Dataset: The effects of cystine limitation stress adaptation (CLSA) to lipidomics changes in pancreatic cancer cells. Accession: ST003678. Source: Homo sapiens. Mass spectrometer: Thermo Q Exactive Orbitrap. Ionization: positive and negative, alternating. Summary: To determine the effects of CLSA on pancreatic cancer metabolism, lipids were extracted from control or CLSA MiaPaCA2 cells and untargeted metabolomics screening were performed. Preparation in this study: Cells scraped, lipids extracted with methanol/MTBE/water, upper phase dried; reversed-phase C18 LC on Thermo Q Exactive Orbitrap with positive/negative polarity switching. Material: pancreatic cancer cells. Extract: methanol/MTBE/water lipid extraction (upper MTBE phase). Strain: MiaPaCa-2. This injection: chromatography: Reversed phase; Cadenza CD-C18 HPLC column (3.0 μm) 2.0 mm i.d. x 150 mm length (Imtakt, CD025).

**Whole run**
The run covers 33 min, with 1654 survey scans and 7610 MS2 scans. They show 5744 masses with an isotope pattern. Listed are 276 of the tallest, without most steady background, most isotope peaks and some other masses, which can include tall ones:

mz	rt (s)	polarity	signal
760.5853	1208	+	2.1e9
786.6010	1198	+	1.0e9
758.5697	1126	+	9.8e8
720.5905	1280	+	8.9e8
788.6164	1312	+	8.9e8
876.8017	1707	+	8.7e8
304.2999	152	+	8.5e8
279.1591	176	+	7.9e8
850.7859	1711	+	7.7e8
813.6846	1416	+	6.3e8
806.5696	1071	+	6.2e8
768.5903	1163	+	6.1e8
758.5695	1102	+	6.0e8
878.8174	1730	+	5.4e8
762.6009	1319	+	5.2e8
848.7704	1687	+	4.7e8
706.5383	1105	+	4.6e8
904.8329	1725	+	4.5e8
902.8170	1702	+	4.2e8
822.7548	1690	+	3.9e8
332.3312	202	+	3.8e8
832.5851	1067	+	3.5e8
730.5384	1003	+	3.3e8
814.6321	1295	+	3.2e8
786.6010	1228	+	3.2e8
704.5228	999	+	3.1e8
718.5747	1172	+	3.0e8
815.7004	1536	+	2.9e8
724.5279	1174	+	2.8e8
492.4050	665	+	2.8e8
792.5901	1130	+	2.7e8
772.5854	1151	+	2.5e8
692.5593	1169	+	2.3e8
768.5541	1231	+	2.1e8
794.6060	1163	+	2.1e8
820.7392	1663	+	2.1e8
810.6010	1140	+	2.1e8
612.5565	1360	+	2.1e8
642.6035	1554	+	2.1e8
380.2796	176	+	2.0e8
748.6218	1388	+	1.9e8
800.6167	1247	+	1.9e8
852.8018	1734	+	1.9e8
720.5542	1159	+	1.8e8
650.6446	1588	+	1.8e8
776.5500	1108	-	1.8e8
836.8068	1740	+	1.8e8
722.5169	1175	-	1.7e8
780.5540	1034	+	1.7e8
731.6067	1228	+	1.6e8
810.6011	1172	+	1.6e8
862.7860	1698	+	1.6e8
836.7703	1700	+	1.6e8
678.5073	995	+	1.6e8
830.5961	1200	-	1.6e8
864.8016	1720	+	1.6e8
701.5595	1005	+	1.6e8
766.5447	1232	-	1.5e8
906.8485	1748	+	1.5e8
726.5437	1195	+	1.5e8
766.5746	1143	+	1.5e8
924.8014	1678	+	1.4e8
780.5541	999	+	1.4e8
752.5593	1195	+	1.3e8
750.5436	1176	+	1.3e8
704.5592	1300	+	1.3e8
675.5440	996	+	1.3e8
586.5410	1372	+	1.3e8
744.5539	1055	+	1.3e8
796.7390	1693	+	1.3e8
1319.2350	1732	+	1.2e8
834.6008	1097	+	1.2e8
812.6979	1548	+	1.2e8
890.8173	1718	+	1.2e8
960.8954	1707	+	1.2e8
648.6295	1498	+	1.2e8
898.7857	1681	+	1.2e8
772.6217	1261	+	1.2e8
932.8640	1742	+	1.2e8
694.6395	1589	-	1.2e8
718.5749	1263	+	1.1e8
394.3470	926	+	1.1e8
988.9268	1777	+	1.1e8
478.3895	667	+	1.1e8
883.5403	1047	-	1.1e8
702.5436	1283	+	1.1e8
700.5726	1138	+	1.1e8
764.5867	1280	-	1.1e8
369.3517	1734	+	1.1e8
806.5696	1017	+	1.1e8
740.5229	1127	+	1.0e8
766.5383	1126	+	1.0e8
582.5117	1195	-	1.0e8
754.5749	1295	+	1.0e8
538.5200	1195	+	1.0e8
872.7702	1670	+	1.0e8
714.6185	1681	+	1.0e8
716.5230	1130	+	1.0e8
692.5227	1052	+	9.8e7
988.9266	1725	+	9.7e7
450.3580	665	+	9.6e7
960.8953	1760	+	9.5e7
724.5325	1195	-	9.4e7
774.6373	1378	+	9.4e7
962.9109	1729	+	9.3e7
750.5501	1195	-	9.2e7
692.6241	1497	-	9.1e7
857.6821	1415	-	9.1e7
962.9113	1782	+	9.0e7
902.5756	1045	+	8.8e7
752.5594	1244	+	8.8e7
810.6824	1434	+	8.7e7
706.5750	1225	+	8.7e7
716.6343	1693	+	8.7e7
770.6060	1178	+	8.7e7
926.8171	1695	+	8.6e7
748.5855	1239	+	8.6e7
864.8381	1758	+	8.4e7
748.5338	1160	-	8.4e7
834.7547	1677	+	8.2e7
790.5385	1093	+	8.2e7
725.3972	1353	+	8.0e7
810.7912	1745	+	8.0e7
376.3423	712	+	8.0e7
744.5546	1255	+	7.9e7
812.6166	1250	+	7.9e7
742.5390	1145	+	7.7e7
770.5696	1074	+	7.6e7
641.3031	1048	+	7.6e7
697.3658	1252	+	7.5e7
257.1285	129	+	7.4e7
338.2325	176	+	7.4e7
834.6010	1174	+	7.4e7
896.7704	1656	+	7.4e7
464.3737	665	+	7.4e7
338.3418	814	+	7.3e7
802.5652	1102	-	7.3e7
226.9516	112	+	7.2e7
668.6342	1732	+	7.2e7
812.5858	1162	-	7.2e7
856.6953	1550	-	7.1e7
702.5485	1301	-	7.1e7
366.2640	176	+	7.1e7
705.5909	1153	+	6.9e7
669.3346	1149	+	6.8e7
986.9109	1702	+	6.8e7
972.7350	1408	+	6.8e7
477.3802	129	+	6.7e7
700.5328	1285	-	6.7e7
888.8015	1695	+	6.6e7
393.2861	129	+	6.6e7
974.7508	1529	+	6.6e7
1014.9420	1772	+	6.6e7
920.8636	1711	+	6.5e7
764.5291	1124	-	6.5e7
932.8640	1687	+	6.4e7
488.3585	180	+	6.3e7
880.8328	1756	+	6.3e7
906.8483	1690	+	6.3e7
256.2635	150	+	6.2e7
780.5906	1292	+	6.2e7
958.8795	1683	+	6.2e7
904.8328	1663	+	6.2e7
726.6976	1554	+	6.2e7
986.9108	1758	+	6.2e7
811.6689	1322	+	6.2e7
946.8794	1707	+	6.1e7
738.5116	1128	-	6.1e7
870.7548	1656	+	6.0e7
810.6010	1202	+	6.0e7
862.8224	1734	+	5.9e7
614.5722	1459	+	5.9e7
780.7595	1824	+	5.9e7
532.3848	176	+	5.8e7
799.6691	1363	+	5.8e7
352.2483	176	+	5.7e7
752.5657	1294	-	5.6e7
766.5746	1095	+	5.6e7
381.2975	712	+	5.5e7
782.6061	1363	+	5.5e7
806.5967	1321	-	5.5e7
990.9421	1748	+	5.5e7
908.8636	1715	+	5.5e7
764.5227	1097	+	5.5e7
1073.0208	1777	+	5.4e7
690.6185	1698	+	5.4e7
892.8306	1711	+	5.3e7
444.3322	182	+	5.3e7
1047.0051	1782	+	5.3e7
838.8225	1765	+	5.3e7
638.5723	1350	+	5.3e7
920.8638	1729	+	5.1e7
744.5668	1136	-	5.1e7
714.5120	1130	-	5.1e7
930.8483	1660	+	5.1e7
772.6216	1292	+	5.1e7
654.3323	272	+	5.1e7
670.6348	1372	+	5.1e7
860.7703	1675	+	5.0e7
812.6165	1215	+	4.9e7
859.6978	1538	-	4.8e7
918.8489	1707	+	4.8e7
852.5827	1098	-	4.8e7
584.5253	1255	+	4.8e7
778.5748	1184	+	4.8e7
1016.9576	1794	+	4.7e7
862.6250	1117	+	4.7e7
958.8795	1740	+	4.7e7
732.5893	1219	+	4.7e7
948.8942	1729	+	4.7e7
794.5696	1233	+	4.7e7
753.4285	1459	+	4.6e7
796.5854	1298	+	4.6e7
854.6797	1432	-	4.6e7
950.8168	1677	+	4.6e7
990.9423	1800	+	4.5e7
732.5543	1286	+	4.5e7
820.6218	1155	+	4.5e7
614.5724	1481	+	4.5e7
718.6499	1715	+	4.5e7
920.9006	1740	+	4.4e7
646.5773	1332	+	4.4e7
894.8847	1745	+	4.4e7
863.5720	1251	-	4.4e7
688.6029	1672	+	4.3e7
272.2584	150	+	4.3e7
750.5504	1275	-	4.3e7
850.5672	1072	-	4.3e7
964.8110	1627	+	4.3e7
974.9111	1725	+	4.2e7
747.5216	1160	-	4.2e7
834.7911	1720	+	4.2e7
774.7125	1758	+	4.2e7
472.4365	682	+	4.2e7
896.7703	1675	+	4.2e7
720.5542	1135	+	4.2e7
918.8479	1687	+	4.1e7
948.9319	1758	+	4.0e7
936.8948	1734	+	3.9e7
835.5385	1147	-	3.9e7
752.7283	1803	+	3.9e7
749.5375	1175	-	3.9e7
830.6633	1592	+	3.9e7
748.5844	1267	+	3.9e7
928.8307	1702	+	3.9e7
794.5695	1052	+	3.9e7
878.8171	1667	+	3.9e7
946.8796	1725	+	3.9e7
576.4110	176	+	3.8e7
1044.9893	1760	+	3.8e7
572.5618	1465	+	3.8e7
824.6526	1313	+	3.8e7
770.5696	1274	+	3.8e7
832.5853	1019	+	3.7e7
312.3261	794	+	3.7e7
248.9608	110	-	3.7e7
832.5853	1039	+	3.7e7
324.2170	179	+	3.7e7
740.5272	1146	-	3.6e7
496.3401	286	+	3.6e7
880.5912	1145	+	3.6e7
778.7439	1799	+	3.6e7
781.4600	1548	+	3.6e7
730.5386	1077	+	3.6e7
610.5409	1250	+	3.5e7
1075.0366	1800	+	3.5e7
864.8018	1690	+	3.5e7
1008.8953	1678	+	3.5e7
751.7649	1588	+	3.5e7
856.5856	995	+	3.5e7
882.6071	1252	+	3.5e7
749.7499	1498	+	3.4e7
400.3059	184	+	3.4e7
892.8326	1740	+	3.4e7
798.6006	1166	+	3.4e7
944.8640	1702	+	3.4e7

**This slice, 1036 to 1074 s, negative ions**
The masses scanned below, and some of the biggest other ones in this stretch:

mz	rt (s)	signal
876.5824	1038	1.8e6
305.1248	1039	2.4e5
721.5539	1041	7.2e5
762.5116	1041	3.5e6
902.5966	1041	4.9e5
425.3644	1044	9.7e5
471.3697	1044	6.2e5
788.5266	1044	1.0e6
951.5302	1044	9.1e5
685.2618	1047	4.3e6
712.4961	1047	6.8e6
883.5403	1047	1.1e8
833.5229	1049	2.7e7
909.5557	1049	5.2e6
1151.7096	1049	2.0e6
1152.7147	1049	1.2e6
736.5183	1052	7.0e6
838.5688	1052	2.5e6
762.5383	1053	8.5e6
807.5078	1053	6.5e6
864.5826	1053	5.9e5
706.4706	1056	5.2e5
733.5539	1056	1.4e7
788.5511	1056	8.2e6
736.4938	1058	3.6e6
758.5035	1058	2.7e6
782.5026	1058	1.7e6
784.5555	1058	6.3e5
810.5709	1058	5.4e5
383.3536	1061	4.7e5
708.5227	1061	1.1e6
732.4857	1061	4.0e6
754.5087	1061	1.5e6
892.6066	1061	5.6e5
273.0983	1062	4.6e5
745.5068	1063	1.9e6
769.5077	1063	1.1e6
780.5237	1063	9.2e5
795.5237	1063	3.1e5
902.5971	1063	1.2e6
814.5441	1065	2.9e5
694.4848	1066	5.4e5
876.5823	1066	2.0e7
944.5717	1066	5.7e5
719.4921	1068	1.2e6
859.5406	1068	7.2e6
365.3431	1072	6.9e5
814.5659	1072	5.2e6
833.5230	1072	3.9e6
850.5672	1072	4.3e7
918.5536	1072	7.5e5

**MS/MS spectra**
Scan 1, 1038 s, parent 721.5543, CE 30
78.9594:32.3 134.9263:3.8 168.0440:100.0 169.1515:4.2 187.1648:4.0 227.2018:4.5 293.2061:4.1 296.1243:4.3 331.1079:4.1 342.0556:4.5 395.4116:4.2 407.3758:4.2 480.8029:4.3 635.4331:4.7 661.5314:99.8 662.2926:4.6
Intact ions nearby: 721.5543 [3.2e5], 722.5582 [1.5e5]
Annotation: Fragments are those of a sphingomyelin. Mass fits SM 32:0;O2, C37H77N2O6P, as [M+HCOO]-.
Peak assignments: 661.5314 C36H74N2O6P-; 227.2018 C14H27O2-; 168.0440 C4H11NO4P-; 78.9594 O3P-

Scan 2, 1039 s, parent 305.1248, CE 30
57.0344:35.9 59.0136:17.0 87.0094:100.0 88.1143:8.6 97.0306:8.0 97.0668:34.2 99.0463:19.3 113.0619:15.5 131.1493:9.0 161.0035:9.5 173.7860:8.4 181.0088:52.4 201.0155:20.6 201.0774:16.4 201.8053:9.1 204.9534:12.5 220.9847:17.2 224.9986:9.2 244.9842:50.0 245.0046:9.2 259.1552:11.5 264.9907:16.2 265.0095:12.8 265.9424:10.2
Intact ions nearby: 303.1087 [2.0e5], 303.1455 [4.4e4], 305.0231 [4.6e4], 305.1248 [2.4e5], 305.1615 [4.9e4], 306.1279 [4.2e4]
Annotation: Ion formula probably C13H21O8-. Another ion of the same compound would help confirm this.

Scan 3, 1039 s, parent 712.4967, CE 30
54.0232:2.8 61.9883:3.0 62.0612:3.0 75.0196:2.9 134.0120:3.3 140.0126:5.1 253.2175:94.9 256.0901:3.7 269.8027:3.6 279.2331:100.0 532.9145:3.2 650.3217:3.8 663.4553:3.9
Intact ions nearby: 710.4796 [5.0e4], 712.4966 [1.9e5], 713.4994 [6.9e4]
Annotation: The fragments point to phosphatidylethanolamine: PE 16:1_18:2, C39H72NO8P, [M-H]-.
Peak assignments: 279.2331 C18H31O2-; 253.2175 C16H29O2-; 140.0126 C2H7NO4P-

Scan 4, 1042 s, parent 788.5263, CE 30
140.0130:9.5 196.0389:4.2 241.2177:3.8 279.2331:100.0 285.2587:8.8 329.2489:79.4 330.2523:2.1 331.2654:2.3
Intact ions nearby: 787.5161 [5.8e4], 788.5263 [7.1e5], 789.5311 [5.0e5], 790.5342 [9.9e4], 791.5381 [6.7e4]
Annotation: phosphatidylethanolamine; PE 18:2_22:5; C45H76NO8P; [M-H]-.
Peak assignments: 329.2489 C22H33O2-; 285.2587 C21H33-; 279.2331 C18H31O2-; 196.0389 C5H11NO5P-

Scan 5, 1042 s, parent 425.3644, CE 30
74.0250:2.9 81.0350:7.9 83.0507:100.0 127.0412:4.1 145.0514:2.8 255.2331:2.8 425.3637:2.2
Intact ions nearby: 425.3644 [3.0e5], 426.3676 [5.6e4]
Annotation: C26H49O4-; most likely C26H50O4 as [M-H]-. No structure assigned. (p = 0.80). Likely class: Fatty Acyls.
Peak assignments: 425.3637 C26H49O4- (precursor); 127.0412 C6H7O3-; 83.0507 C5H7O-; 81.0350 C5H5O-
Structure candidates for C26H50O4 [M-H]-, most likely first: 6-(2-octyldodecoxy)-6-oxohexanoic acid, CCCCCCCCCCC(CCCCCCCC)COC(=O)CCCCC(=O)O: 7%; 6-icosan-9-yloxy-6-oxohexanoic acid, CCCCCCCCCCCC(CCCCCCCC)OC(=O)CCCCC(=O)O: 4%; 6-icosoxy-6-oxohexanoic acid, CCCCCCCCCCCCCCCCCCCCOC(=O)CCCCC(=O)O: 3%; something else: 86%

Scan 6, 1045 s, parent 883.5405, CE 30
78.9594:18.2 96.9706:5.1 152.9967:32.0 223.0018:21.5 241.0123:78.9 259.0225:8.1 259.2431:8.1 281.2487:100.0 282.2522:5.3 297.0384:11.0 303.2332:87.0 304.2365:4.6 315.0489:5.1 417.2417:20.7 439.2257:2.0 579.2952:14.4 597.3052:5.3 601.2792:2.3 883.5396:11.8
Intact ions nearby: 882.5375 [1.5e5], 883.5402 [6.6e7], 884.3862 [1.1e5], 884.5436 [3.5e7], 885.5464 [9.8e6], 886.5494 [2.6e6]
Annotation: C47H80O13P-; most likely C47H81O13P as [M-H]-. No structure assigned. (p = 1.00). Likely class: Glycerophospholipids.
Peak assignments: 883.5396 C47H80O13P- (precursor); 597.3052 C27H50O12P-; 579.2952 C27H48O11P-; 417.2417 C21H38O6P-; 315.0489 C9H16O10P-; 303.2332 C20H31O2-; 297.0384 C9H14O9P-; 281.2487 C18H33O2-; 259.2431 C19H31-; 259.0225 C6H12O9P-; 241.0123 C6H10O8P-; 223.0018 C6H8O7P-; 152.9967 C3H6O5P-; 96.9706 H2O4P-; 78.9594 O3P-

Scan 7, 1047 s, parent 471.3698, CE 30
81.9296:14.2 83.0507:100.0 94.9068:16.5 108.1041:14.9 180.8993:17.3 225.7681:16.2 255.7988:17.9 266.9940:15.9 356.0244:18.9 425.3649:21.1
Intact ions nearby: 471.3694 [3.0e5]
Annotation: Appears at about the same time as scan 5, and the two masses fit one molecule, C26H50O4, as [M-H]- there and [M+HCOO]- here. So this ion is probably C27H51O6-.

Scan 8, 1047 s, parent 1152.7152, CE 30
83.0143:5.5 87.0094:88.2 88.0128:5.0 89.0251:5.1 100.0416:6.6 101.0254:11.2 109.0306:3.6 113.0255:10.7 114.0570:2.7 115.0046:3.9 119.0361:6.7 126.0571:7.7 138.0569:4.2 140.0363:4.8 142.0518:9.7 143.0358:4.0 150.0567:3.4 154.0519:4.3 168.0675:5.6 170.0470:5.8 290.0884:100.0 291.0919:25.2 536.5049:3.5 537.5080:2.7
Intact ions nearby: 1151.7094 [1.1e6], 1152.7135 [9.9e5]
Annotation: [M-H]- of C57H104N2O21; a weak lead is GM3 d18:0/16:1, CCCCCCC=CCCCCCCCC(=O)NC(COC1OC(CO)C(OC2OC(CO)C(O)C(OC3(C(=O)O)CC(O)C(NC(C)=O)C(C(O)C(O)CO)O3)C2O)C(O)C1O)C(O)CCCCCCCCCCCCCCC or something close to it. (p = 0.52) Likely class: Sphingolipids. The selected precursor is its M+1 isotope peak.

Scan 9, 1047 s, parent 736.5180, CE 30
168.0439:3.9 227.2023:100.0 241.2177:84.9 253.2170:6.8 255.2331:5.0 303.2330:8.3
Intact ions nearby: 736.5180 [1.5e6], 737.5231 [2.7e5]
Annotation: C38H75NO10P-; most likely C37H74NO8P as [M+HCOO]-. No structure assigned. (p = 0.97). Likely class: Glycerophospholipids.
Peak assignments: 303.2330 C20H31O2-; 255.2331 C16H31O2-; 253.2170 C16H29O2-; 241.2177 C15H29O2-; 227.2023 C14H27O2-

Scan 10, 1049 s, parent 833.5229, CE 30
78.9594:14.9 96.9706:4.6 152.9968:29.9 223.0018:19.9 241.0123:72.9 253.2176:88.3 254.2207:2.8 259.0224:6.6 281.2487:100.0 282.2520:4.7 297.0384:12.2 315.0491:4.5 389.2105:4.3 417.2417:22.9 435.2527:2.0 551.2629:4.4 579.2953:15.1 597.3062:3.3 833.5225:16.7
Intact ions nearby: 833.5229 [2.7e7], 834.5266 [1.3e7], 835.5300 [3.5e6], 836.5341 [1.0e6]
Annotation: PI 16:1_18:1, C43H79O13P, [M-H]-; phosphatidylinositol by its class-specific fragments. Double-bond positions are not determined.
Peak assignments: 833.5225 C43H78O13P- (precursor); 579.2953 C27H48O11P-; 551.2629 C25H44O11P-; 417.2417 C21H38O6P-; 389.2105 C19H34O6P-; 315.0491 C9H16O10P-; 297.0384 C9H14O9P-; 281.2487 C18H33O2-; 259.0224 C6H12O9P-; 253.2176 C16H29O2-; 241.0123 C6H10O8P-; 223.0018 C6H8O7P-; 152.9968 C3H6O5P-; 96.9706 H2O4P-; 78.9594 O3P-

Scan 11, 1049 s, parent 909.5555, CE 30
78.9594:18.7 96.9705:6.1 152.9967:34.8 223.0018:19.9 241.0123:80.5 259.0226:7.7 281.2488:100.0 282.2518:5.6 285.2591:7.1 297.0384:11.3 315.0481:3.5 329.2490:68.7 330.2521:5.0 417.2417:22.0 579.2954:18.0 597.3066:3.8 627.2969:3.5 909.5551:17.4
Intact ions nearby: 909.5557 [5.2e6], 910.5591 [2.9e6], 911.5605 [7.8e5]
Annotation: phosphatidylinositol; PI 18:1_22:5; C49H83O13P; [M-H]-.
Peak assignments: 909.5551 C49H82O13P- (precursor); 579.2954 C27H48O11P-; 417.2417 C21H38O6P-; 329.2490 C22H33O2-; 297.0384 C9H14O9P-; 285.2591 C21H33-; 281.2488 C18H33O2-; 259.0226 C6H12O9P-; 241.0123 C6H10O8P-; 223.0018 C6H8O7P-; 152.9967 C3H6O5P-; 96.9705 H2O4P-; 78.9594 O3P-

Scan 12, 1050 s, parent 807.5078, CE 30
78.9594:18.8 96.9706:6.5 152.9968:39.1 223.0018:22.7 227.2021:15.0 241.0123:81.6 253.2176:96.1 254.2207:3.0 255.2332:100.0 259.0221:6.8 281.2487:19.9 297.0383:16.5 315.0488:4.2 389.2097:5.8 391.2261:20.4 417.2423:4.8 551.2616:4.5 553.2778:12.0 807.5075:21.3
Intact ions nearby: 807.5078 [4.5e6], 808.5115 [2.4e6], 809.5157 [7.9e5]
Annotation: The fragments point to phosphatidylinositol: PI 16:0_16:1, C41H77O13P, [M-H]-.
Peak assignments: 807.5075 C41H76O13P- (precursor); 553.2778 C25H46O11P-; 551.2616 C25H44O11P-; 391.2261 C19H36O6P-; 389.2097 C19H34O6P-; 315.0488 C9H16O10P-; 297.0383 C9H14O9P-; 281.2487 C18H33O2-; 259.0221 C6H12O9P-; 255.2332 C16H31O2-; 253.2176 C16H29O2-; 241.0123 C6H10O8P-; 227.2021 C14H27O2-; 223.0018 C6H8O7P-; 152.9968 C3H6O5P-; 96.9706 H2O4P-; 78.9594 O3P-

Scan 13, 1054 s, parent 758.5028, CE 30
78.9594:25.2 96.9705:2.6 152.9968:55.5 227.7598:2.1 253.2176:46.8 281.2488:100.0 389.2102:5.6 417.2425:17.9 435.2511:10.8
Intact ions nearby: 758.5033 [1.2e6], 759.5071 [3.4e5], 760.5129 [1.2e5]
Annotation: The ion is C40H73NO10P-. (p = 1.00). Likely class: Glycerophospholipids.
Peak assignments: 435.2511 C21H40O7P-; 417.2425 C21H38O6P-; 389.2102 C19H34O6P-; 281.2488 C18H33O2-; 253.2176 C16H29O2-; 152.9968 C3H6O5P-; 78.9594 O3P-

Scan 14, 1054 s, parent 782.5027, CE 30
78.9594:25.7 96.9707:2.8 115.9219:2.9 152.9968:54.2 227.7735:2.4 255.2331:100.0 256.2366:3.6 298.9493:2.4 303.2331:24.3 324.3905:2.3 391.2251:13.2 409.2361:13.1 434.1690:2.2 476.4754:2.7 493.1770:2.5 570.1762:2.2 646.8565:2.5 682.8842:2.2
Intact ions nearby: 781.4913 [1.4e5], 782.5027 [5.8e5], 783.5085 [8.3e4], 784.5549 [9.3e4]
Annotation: C42H73NO10P-; most likely C42H74NO10P as [M-H]-. No structure assigned. (p = 0.97). Likely class: Glycerophospholipids.
Peak assignments: 409.2361 C19H38O7P-; 391.2251 C19H36O6P-; 303.2331 C20H31O2-; 255.2331 C16H31O2-; 152.9968 C3H6O5P-; 78.9594 O3P-

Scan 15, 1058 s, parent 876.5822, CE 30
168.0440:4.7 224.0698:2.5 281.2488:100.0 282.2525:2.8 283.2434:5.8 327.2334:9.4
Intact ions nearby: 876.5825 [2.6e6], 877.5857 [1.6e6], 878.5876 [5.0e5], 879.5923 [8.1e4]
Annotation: C49H83NO10P-; most likely C48H82NO8P as [M+HCOO]-. No structure assigned. (p = 0.94). Likely class: Glycerophospholipids.
Peak assignments: 327.2334 C22H31O2-; 283.2434 C21H31-; 281.2488 C18H33O2-; 168.0440 C4H11NO4P-

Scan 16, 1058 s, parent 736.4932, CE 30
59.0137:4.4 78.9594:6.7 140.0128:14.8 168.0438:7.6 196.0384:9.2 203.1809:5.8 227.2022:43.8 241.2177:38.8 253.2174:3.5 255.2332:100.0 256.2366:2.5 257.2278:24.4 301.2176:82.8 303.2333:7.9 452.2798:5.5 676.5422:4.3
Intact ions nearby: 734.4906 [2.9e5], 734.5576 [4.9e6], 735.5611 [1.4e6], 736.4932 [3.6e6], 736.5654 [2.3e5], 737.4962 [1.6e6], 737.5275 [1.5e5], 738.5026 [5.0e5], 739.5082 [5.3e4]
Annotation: PE 16:0_20:5, C41H72NO8P, [M-H]-; phosphatidylethanolamine by its class-specific fragments.
Peak assignments: 452.2798 C21H43NO7P-; 303.2333 C20H31O2-; 301.2176 C20H29O2-; 257.2278 C19H29-; 255.2332 C16H31O2-; 241.2177 C15H29O2-; 227.2022 C14H27O2-; 203.1809 C15H23-; 196.0384 C5H11NO5P-; 168.0438 C4H11NO4P-; 140.0128 C2H7NO4P-; 78.9594 O3P-; 59.0137 C2H3O2-

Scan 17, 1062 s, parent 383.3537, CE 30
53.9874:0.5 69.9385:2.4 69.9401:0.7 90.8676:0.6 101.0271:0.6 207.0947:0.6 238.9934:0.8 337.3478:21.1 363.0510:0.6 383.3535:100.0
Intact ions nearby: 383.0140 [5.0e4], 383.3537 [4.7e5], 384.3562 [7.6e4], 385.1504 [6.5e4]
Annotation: The ion is C24H47O3-. (p = 0.96). Likely class: Fatty Acyls.
Peak assignments: 383.3535 C24H47O3- (precursor); 337.3478 C23H45O-

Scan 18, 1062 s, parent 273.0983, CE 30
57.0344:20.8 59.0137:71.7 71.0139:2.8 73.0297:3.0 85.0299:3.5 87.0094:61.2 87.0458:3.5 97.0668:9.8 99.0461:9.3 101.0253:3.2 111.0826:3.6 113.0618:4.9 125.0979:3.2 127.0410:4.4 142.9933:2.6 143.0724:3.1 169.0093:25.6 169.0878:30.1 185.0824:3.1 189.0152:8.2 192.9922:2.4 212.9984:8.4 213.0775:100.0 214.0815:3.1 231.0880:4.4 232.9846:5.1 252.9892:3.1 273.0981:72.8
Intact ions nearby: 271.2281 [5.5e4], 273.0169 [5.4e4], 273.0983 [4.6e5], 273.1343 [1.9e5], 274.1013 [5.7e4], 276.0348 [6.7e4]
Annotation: The ion is C12H17O7-. (p = 0.99).
Peak assignments: 273.0981 C12H17O7- (precursor); 231.0880 C10H15O6-; 213.0775 C10H13O5-; 169.0878 C9H13O3-; 127.0410 C6H7O3-; 113.0618 C6H9O2-; 99.0461 C5H7O2-; 97.0668 C6H9O-; 87.0094 C3H3O3-; 59.0137 C2H3O2-; 57.0344 C3H5O-

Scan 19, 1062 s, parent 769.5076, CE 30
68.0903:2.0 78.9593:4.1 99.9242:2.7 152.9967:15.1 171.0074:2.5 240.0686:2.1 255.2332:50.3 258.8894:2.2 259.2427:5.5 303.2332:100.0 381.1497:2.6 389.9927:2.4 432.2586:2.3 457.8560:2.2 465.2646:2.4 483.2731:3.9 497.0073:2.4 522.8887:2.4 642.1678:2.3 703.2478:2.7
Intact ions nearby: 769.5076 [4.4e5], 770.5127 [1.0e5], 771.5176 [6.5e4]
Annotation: C42H74O10P-; most likely C42H75O10P as [M-H]-. No structure assigned. (p = 0.99). Likely class: Glycerophospholipids.
Peak assignments: 303.2332 C20H31O2-; 259.2427 C19H31-; 255.2332 C16H31O2-; 152.9967 C3H6O5P-; 78.9593 O3P-

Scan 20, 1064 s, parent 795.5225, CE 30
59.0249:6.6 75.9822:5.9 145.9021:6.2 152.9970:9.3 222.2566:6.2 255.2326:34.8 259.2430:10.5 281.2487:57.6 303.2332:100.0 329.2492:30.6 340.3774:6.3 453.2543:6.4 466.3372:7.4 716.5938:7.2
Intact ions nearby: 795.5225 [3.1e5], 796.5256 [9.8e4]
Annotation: Fragments are those of a phosphatidylglycerol (or its isomer BMP). Mass fits PG 38:5, C44H77O10P, as [M-H]-.
Peak assignments: 329.2492 C22H33O2-; 303.2332 C20H31O2-; 281.2487 C18H33O2-; 259.2430 C19H31-; 255.2326 C16H31O2-; 152.9970 C3H6O5P-

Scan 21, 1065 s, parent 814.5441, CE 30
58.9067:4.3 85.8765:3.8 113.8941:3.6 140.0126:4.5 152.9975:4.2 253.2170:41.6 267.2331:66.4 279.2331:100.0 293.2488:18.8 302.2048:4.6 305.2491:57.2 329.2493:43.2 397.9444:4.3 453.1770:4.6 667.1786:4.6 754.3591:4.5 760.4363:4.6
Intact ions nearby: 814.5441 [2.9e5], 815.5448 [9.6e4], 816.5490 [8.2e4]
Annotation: Lipid: PE 20:3_22:5 (C47H78NO8P, [M-H]-).
Peak assignments: 329.2493 C22H33O2-; 305.2491 C20H33O2-; 293.2488 C19H33O2-; 279.2331 C18H31O2-; 267.2331 C17H31O2-; 253.2170 C16H29O2-; 140.0126 C2H7NO4P-

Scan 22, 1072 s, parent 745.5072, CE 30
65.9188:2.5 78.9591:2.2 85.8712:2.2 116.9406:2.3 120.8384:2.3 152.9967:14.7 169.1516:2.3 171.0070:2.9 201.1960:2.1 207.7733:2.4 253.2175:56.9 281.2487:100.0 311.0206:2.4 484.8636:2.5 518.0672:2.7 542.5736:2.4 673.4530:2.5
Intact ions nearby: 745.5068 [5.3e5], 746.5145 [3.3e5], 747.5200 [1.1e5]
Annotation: Level 3: PG 16:1_18:1 | C40H75O10P | [M-H]-.
Peak assignments: 281.2487 C18H33O2-; 253.2175 C16H29O2-; 152.9967 C3H6O5P-

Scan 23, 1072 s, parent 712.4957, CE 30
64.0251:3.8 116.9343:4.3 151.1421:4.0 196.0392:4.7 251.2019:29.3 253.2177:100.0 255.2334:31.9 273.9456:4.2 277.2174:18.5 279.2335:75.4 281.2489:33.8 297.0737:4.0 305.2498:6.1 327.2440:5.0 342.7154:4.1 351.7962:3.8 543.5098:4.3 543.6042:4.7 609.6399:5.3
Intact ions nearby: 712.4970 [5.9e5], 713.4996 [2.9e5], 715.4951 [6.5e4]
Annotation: PE 34:3, C39H72NO8P, [M-H]-; phosphatidylethanolamine by its class-specific fragments.
Peak assignments: 305.2498 C20H33O2-; 281.2489 C18H33O2-; 279.2335 C18H31O2-; 277.2174 C18H29O2-; 255.2334 C16H31O2-; 253.2177 C16H29O2-; 251.2019 C16H27O2-; 196.0392 C5H11NO5P-

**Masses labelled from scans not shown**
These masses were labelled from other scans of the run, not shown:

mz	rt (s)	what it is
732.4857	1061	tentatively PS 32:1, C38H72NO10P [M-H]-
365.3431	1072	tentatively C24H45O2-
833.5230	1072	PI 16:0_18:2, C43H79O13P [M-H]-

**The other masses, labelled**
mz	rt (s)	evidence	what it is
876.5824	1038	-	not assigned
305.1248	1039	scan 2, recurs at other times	tentatively C13H21O8- (perhaps background, or a peak's tail)
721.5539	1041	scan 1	SM 32:0;O2, C37H77N2O6P [M+HCOO]-
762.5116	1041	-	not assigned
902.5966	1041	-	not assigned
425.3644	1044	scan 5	probably C26H50O4 [M-H]-
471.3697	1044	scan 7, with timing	probably [M+HCOO]- of the molecule that gives 425.3644 (C26H50O4)
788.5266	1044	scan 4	PE 18:2_22:5, C45H76NO8P [M-H]-
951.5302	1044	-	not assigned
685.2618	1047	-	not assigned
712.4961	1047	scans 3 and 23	PE 16:1_18:2, C39H72NO8P [M-H]-
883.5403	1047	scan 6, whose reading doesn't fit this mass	not assigned
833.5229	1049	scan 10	PI 16:1_18:1, C43H79O13P [M-H]-
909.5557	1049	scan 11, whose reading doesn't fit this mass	not assigned
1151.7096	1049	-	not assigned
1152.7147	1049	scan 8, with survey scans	probably an isotope peak of 1151.7096
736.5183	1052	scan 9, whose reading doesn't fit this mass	not assigned
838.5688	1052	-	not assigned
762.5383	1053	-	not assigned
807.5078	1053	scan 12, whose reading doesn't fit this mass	not assigned
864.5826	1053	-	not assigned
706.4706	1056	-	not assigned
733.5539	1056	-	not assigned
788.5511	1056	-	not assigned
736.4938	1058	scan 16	PE 16:0_20:5, C41H72NO8P [M-H]-
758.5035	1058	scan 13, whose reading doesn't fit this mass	not assigned
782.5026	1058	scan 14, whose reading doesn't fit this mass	not assigned
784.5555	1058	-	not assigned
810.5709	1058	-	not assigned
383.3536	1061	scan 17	C24H47O3-
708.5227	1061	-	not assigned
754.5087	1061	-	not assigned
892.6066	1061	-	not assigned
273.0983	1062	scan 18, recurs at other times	C12H17O7- (perhaps background, or a peak's tail)
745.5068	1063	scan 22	PG 16:1_18:1 or its isomer BMP, C40H75O10P [M-H]-
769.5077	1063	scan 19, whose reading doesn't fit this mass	not assigned
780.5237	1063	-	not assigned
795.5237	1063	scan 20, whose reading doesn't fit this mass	not assigned
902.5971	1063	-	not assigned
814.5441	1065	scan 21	PE 20:3_22:5, C47H78NO8P [M-H]-
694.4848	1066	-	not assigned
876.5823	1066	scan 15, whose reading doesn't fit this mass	not assigned
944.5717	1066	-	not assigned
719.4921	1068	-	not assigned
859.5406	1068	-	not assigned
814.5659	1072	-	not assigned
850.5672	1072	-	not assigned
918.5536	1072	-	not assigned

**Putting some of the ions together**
- At 1044 s, 2 masses probably come from one molecule, C26H50O4: 425.3644 [M-H]- and 471.3697 [M+HCOO]-.